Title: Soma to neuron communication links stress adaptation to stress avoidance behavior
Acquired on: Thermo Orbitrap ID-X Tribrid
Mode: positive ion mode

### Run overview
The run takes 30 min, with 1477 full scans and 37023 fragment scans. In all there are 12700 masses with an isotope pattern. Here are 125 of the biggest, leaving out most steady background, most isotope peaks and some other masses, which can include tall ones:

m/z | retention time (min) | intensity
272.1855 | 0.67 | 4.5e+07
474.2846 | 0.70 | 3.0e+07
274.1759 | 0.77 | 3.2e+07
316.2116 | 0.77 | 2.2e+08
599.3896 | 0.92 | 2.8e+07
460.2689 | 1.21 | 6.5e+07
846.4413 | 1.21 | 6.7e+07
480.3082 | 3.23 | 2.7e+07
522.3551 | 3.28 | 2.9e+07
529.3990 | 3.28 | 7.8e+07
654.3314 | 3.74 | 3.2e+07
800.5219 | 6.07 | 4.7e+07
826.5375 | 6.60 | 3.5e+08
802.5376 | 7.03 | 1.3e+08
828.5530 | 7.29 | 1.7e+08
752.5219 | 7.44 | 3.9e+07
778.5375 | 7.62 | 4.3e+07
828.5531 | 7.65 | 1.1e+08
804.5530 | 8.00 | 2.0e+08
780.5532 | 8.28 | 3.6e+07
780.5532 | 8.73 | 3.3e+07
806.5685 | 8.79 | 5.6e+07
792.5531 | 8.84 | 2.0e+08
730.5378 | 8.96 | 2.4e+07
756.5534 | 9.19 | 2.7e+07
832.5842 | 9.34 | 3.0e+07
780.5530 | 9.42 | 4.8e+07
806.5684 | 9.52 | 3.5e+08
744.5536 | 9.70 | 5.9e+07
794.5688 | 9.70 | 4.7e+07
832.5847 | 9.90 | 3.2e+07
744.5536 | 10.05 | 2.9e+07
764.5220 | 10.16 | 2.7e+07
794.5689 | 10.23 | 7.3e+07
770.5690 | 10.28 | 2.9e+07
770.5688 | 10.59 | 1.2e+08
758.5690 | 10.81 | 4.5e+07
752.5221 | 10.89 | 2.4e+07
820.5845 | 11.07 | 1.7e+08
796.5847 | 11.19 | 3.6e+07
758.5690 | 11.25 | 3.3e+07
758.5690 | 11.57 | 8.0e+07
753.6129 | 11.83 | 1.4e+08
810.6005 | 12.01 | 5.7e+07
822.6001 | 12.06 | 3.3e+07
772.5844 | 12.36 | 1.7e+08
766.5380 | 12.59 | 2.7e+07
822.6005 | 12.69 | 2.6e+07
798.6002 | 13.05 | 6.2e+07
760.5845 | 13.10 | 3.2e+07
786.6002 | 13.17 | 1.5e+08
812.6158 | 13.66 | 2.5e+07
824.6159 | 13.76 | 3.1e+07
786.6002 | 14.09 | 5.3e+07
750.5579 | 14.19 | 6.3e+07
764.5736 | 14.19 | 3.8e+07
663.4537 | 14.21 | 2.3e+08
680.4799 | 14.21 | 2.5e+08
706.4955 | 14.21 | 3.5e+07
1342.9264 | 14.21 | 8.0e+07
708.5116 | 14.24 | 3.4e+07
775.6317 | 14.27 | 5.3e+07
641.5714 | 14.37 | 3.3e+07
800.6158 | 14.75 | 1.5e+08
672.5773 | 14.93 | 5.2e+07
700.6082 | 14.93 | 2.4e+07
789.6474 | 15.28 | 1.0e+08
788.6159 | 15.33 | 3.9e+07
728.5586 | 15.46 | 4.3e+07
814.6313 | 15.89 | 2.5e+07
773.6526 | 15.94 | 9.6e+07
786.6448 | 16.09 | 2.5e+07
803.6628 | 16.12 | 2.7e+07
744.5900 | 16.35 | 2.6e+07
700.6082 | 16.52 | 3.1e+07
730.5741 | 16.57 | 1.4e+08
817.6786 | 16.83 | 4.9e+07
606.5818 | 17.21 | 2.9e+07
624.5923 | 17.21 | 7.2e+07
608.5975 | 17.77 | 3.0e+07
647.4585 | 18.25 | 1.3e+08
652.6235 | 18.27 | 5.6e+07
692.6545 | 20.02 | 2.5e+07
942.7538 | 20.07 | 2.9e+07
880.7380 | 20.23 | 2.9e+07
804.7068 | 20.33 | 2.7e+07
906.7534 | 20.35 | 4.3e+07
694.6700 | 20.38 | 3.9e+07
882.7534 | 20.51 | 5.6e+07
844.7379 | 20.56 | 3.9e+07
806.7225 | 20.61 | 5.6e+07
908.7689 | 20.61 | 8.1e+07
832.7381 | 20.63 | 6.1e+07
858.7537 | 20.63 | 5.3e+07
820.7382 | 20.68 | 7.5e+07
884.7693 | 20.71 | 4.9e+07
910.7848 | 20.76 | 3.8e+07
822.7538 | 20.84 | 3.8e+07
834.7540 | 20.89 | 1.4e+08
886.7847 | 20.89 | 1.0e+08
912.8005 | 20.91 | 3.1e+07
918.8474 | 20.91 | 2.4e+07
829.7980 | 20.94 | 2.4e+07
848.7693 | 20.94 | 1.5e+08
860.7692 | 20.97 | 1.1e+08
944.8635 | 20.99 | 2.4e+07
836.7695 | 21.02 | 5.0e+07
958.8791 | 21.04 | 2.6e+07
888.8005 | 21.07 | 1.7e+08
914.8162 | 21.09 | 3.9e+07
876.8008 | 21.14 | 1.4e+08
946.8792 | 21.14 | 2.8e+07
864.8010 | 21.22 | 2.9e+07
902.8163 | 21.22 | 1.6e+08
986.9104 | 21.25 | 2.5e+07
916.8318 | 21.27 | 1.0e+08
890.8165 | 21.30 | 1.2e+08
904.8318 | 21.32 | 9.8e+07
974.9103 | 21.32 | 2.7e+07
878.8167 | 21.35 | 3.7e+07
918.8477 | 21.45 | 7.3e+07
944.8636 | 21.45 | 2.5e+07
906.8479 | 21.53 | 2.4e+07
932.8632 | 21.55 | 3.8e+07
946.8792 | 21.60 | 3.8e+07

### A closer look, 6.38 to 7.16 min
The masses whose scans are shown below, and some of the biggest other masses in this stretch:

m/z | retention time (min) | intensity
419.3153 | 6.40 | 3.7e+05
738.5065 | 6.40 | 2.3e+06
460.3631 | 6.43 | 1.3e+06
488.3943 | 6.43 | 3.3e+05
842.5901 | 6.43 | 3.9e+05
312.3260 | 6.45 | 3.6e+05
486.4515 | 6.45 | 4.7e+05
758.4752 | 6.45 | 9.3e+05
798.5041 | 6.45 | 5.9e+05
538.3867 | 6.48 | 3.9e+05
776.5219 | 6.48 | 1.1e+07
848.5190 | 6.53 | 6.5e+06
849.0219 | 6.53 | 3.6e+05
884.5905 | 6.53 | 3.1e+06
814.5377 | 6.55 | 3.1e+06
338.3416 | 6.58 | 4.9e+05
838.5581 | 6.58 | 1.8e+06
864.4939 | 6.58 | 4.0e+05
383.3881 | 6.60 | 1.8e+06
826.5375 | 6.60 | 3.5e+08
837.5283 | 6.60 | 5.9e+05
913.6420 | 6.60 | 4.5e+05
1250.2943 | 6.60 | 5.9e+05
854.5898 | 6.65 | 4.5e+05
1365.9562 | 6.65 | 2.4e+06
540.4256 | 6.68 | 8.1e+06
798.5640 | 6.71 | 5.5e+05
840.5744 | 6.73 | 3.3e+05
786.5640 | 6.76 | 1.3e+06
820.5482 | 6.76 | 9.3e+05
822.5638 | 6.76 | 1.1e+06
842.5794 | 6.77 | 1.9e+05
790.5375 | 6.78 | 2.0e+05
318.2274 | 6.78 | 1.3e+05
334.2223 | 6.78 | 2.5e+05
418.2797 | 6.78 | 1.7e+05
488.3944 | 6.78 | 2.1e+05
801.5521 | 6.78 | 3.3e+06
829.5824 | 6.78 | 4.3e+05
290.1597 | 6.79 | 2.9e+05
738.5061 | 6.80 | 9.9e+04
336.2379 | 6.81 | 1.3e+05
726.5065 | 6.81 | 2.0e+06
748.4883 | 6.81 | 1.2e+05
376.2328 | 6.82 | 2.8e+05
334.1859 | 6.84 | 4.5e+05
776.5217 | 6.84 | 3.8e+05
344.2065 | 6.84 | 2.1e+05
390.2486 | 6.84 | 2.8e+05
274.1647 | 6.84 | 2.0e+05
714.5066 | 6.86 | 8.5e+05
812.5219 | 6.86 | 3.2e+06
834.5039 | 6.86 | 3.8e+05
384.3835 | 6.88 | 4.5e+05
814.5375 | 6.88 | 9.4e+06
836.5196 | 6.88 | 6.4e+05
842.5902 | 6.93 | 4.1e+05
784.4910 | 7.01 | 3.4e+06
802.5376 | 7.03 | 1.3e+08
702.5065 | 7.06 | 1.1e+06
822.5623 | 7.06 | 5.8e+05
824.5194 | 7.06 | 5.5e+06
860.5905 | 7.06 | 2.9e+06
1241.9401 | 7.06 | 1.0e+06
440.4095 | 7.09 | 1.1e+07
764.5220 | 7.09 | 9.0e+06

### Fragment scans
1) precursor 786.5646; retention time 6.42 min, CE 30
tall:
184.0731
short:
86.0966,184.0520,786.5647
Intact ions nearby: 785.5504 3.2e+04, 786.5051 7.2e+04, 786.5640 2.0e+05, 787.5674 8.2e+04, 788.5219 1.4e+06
Ion formula probably C43H81NO9P+.
Assigned peaks:
786.5647 = C43H81NO9P+ (precursor)
184.0731 = C5H15NO4P+
86.0966 = C5H12N+

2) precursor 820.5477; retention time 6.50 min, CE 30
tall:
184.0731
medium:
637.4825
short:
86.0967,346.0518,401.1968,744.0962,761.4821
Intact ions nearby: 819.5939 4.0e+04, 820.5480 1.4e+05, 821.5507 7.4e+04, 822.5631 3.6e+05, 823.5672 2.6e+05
Ion formula probably C44H80NNaO9P+. Another ion of the same compound would help confirm this.
Assigned peaks:
637.4825 = C41H65O5+
86.0967 = C5H12N+

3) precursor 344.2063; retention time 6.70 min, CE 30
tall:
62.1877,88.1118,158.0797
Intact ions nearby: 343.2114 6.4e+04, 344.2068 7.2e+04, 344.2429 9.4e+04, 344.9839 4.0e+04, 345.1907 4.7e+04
Ion formula C17H30NO6+; adduct and structure open. Another ion of the same compound would help confirm this. The spectrum may be mixed.

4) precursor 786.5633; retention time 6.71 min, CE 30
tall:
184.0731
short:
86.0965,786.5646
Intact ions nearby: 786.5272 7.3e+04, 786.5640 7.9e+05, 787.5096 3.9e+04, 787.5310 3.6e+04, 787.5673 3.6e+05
Ion formula probably C43H81NO9P+.
Assigned peaks:
786.5646 = C43H81NO9P+ (precursor)
184.0731 = C5H15NO4P+

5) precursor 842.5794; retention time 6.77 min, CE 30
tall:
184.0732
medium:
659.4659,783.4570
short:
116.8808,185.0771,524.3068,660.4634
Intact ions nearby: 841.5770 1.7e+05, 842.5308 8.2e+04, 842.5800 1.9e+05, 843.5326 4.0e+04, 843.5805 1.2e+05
Ion formula probably C46H83NO10P+. What was isolated is the M+2 isotope of that ion.

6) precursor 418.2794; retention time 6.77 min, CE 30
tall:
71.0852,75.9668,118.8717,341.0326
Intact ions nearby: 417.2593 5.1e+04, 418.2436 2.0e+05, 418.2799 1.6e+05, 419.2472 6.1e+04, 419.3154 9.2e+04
Ion formula probably C21H40NO7+. A better scan would help confirm this. Some main peaks are unassigned, so the spectrum may be mixed. The spectrum may be mixed.

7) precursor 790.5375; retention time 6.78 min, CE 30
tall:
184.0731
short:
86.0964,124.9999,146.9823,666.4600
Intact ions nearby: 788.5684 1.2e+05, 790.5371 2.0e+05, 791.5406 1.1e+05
Ion formula probably C45H77NO8P+.
Assigned peaks:
184.0731 = C5H15NO4P+

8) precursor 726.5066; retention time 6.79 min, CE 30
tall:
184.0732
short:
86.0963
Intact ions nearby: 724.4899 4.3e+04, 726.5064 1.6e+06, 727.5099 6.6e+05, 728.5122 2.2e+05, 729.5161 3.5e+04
C40H73NO8P+; most likely C40H72NO8P as [M+H]+. No structure assigned. Likely class: Glycerophospholipids.
Assigned peaks:
184.0732 = C5H15NO4P+

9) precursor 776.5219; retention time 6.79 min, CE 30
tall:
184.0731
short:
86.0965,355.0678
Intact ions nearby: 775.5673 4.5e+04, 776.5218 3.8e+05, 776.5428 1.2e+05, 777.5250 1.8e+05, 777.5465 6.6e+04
Lipid: PC 36:7 (C44H74NO8P, [M+H]+).
Assigned peaks:
184.0731 = C5H15NO4P+

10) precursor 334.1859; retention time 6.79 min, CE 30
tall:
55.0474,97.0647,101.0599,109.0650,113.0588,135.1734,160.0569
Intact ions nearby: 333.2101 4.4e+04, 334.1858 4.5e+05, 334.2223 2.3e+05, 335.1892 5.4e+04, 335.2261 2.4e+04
Ion formula probably C15H28NO7+. A better scan would help confirm this.
Assigned peaks:
113.0588 = C6H9O2+
109.0650 = C7H9O+
101.0599 = C5H9O2+
97.0647 = C6H9O+

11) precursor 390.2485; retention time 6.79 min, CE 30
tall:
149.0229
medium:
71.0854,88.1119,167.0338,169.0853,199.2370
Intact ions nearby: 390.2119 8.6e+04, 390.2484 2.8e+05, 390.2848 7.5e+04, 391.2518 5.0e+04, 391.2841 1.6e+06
Small ions: 88.1119 C5H14N+, 71.0854 C5H11+.

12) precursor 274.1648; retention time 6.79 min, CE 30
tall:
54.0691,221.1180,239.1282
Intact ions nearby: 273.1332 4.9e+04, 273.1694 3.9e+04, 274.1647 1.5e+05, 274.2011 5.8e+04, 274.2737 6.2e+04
Ion formula C13H24NO5+; adduct and structure open. A better scan would help confirm this.

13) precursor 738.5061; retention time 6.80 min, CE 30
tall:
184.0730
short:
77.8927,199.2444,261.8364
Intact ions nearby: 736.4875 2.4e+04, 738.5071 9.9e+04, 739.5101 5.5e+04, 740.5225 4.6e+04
Ion formula probably C41H73NO8P+.
Assigned peaks:
184.0730 = C5H15NO4P+

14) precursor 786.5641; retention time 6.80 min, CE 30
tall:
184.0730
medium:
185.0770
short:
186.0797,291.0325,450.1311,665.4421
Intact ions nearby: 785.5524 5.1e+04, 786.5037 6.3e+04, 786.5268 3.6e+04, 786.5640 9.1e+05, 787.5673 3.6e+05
Ion formula probably C43H81NO9P+.
Assigned peaks:
184.0730 = C5H15NO4P+

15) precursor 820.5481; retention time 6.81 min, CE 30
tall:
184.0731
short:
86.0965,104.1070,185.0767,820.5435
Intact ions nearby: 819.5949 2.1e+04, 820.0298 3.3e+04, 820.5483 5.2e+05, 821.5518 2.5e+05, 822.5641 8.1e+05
Probably PC 38:7;O, C46H78NO9P, as [M+H]+.
Assigned peaks:
820.5435 = C46H79NO9P+ (precursor)
184.0731 = C5H15NO4P+

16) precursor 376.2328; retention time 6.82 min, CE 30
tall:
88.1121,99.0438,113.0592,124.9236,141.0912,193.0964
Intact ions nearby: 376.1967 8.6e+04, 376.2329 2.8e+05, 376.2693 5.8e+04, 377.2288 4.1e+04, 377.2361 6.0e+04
Ion formula probably C18H34NO7+. A better scan would help confirm this.
Assigned peaks:
141.0912 = C8H13O2+
113.0592 = C6H9O2+
99.0438 = C5H7O2+
88.1121 = C5H14N+

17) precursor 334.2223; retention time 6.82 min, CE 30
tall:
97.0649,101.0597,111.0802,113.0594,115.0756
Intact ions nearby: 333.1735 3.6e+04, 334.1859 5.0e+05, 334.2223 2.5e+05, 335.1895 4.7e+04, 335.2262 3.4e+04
Ion formula C16H32NO6+; adduct and structure open.
Chance of each structure for C16H28O6 [M+NH4]+:
0.18 CCCCOC1C(C2COC(C)(C)O2)OC2OC(C)(C)OC21
0.82 none of these
Assigned peaks:
115.0756 = C6H11O2+
113.0594 = C6H9O2+
111.0802 = C7H11O+
101.0597 = C5H9O2+
97.0649 = C6H9O+

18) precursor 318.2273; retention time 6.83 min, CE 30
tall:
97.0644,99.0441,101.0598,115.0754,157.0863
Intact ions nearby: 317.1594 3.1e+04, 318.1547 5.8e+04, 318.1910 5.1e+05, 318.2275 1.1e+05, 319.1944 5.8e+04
Ion formula C16H32NO5+; adduct and structure open.
Assigned peaks:
157.0863 = C8H13O3+
115.0754 = C6H11O2+
101.0598 = C5H9O2+
99.0441 = C5H7O2+
97.0644 = C6H9O+

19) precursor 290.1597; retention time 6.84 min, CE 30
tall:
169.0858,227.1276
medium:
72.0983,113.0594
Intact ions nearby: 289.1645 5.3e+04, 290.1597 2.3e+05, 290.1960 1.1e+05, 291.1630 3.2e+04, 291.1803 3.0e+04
Ion formula C13H24NO6+; adduct and structure open.
Assigned peaks:
227.1276 = C12H19O4+ (CH5NO2 lost)
169.0858 = C9H13O3+
113.0594 = C6H9O2+

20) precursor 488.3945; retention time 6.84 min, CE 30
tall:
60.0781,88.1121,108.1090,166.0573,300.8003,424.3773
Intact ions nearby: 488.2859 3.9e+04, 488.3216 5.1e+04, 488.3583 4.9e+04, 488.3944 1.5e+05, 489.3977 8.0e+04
Ion formula probably C27H54NO6+. Some main peaks are unassigned, so the spectrum may be mixed.

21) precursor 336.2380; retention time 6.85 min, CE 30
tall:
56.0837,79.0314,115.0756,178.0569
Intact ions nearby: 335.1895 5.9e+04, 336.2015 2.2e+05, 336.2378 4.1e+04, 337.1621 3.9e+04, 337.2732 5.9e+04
Ion formula C16H34NO6+; adduct and structure open. A better scan would help confirm this. Some main peaks are unassigned, so the spectrum may be mixed. The spectrum may be mixed.

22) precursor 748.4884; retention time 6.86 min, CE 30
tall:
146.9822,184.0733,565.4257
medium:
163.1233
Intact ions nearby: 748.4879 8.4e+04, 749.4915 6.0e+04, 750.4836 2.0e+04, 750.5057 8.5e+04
Appears at about the same time as scan 8, and together they fit one molecule, C40H72NO8P, as [M+H]+ there and [M+Na]+ here. The ion is then C40H72NNaO8P+.
Assigned peaks:
146.9822 = C2H5NaO4P+

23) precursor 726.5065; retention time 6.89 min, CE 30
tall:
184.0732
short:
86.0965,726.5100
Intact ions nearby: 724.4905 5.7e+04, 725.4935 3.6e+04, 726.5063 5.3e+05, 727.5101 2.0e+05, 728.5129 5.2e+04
Level 3: PC 32:4 | C40H72NO8P | [M+H]+.
Assigned peaks:
726.5100 = C40H73NO8P+ (precursor)
184.0732 = C5H15NO4P+

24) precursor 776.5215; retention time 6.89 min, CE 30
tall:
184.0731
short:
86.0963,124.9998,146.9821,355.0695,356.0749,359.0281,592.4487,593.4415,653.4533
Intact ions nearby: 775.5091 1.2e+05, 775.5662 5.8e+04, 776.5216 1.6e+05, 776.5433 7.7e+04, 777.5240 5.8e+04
[M+H]+ of PC 36:7, C44H74NO8P.
Assigned peaks:
184.0731 = C5H15NO4P+
86.0963 = C5H12N+

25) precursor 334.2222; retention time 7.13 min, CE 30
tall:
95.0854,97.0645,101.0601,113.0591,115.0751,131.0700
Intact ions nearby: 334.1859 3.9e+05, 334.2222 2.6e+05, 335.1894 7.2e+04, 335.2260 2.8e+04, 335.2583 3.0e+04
C16H32NO6+; most likely C16H28O6 as [M+NH4]+. No structure assigned. The spectrum may be mixed.
Assigned peaks:
131.0700 = C6H11O3+
115.0751 = C6H11O2+
113.0591 = C6H9O2+
101.0601 = C5H9O2+
97.0645 = C6H9O+
95.0854 = C7H11+

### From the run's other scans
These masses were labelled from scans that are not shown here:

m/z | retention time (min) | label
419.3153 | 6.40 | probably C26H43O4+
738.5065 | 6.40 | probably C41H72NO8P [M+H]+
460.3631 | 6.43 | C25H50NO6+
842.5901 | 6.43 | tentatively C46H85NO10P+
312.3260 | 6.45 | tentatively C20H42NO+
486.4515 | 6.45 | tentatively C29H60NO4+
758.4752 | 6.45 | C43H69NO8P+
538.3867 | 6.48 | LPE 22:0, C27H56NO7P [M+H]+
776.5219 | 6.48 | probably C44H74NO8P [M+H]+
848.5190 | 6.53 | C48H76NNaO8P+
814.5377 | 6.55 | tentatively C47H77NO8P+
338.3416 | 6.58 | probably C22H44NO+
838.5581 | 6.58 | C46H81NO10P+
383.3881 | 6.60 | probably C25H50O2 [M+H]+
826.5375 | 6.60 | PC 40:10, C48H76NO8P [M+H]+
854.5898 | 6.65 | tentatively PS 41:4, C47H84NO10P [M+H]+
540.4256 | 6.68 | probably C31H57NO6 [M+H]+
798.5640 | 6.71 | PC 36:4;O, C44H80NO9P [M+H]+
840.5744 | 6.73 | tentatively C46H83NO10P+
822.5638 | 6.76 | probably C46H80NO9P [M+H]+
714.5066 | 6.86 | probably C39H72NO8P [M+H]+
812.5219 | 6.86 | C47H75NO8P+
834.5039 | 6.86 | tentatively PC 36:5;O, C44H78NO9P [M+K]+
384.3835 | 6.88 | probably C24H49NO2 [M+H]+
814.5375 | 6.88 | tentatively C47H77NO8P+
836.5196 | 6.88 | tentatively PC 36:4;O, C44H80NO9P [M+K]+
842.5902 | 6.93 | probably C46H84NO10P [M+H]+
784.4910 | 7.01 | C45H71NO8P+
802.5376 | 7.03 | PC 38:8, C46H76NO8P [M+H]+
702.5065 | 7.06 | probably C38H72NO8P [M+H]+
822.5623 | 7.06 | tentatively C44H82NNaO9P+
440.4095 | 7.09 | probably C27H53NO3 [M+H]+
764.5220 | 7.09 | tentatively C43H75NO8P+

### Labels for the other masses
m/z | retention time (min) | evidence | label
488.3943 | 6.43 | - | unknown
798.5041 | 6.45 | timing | probably [M+Na]+ of the molecule that gives 776.5219 (C44H74NO8P)
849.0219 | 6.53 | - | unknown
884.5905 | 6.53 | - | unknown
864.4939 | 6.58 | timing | probably [M+K]+ of the molecule that gives 826.5375 (PC 40:10)
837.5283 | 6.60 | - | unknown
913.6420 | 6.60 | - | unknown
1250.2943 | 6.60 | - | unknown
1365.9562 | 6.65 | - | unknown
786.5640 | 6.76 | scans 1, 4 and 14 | tentatively C43H81NO9P+
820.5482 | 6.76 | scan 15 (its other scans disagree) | likely PC 38:7;O, C46H78NO9P [M+H]+
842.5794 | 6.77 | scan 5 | perhaps an isotope peak of C46H83NO10P+
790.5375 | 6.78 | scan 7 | tentatively C45H77NO8P+
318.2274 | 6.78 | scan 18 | C16H32NO5+
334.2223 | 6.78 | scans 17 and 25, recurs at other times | probably C16H28O6 [M+NH4]+ (the spectrum may be mixed) (perhaps background, or a peak's tail)
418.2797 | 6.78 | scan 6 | tentatively C21H40NO7+ (the spectrum may be mixed)
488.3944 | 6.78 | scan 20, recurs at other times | tentatively C27H54NO6+ (the spectrum may be mixed) (perhaps background, or a peak's tail)
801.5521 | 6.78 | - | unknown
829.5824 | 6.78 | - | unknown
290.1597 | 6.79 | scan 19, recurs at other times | C13H24NO6+ (perhaps background, or a peak's tail)
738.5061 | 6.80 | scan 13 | tentatively C41H73NO8P+
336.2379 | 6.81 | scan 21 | probably C16H34NO6+ (the spectrum may be mixed)
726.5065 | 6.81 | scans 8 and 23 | PC 32:4, C40H72NO8P [M+H]+
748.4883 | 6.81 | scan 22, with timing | probably [M+Na]+ of the molecule that gives 726.5065 (PC 32:4)
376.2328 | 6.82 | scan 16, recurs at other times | tentatively C18H34NO7+ (perhaps background, or a peak's tail)
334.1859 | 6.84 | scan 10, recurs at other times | tentatively C15H28NO7+ (perhaps background, or a peak's tail)
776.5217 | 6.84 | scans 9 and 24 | PC 36:7, C44H74NO8P [M+H]+
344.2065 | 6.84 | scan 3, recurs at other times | probably C17H30NO6+ (the spectrum may be mixed) (perhaps background, or a peak's tail)
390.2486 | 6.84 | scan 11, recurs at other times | unknown (perhaps background, or a peak's tail)
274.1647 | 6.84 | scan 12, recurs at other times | probably C13H24NO5+ (perhaps background, or a peak's tail)
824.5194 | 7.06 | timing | probably [M+Na]+ of the molecule that gives 802.5376 (PC 38:8)
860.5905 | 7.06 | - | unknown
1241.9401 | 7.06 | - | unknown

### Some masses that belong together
- At 6.48 min, 2 masses probably come from one molecule, C44H74NO8P: 776.5219 [M+H]+ and 798.5041 [M+Na]+.
- At 6.60 min, 2 masses probably come from one molecule, PC 40:10 (C48H76NO8P): 826.5375 [M+H]+ and 864.4939 [M+K]+.
- At 6.81 min, 2 masses probably come from one molecule, PC 32:4 (C40H72NO8P): 726.5065 [M+H]+ and 748.4883 [M+Na]+.
- At 7.03 min, 2 masses probably come from one molecule, PC 38:8 (C46H76NO8P): 802.5376 [M+H]+ and 824.5194 [M+Na]+.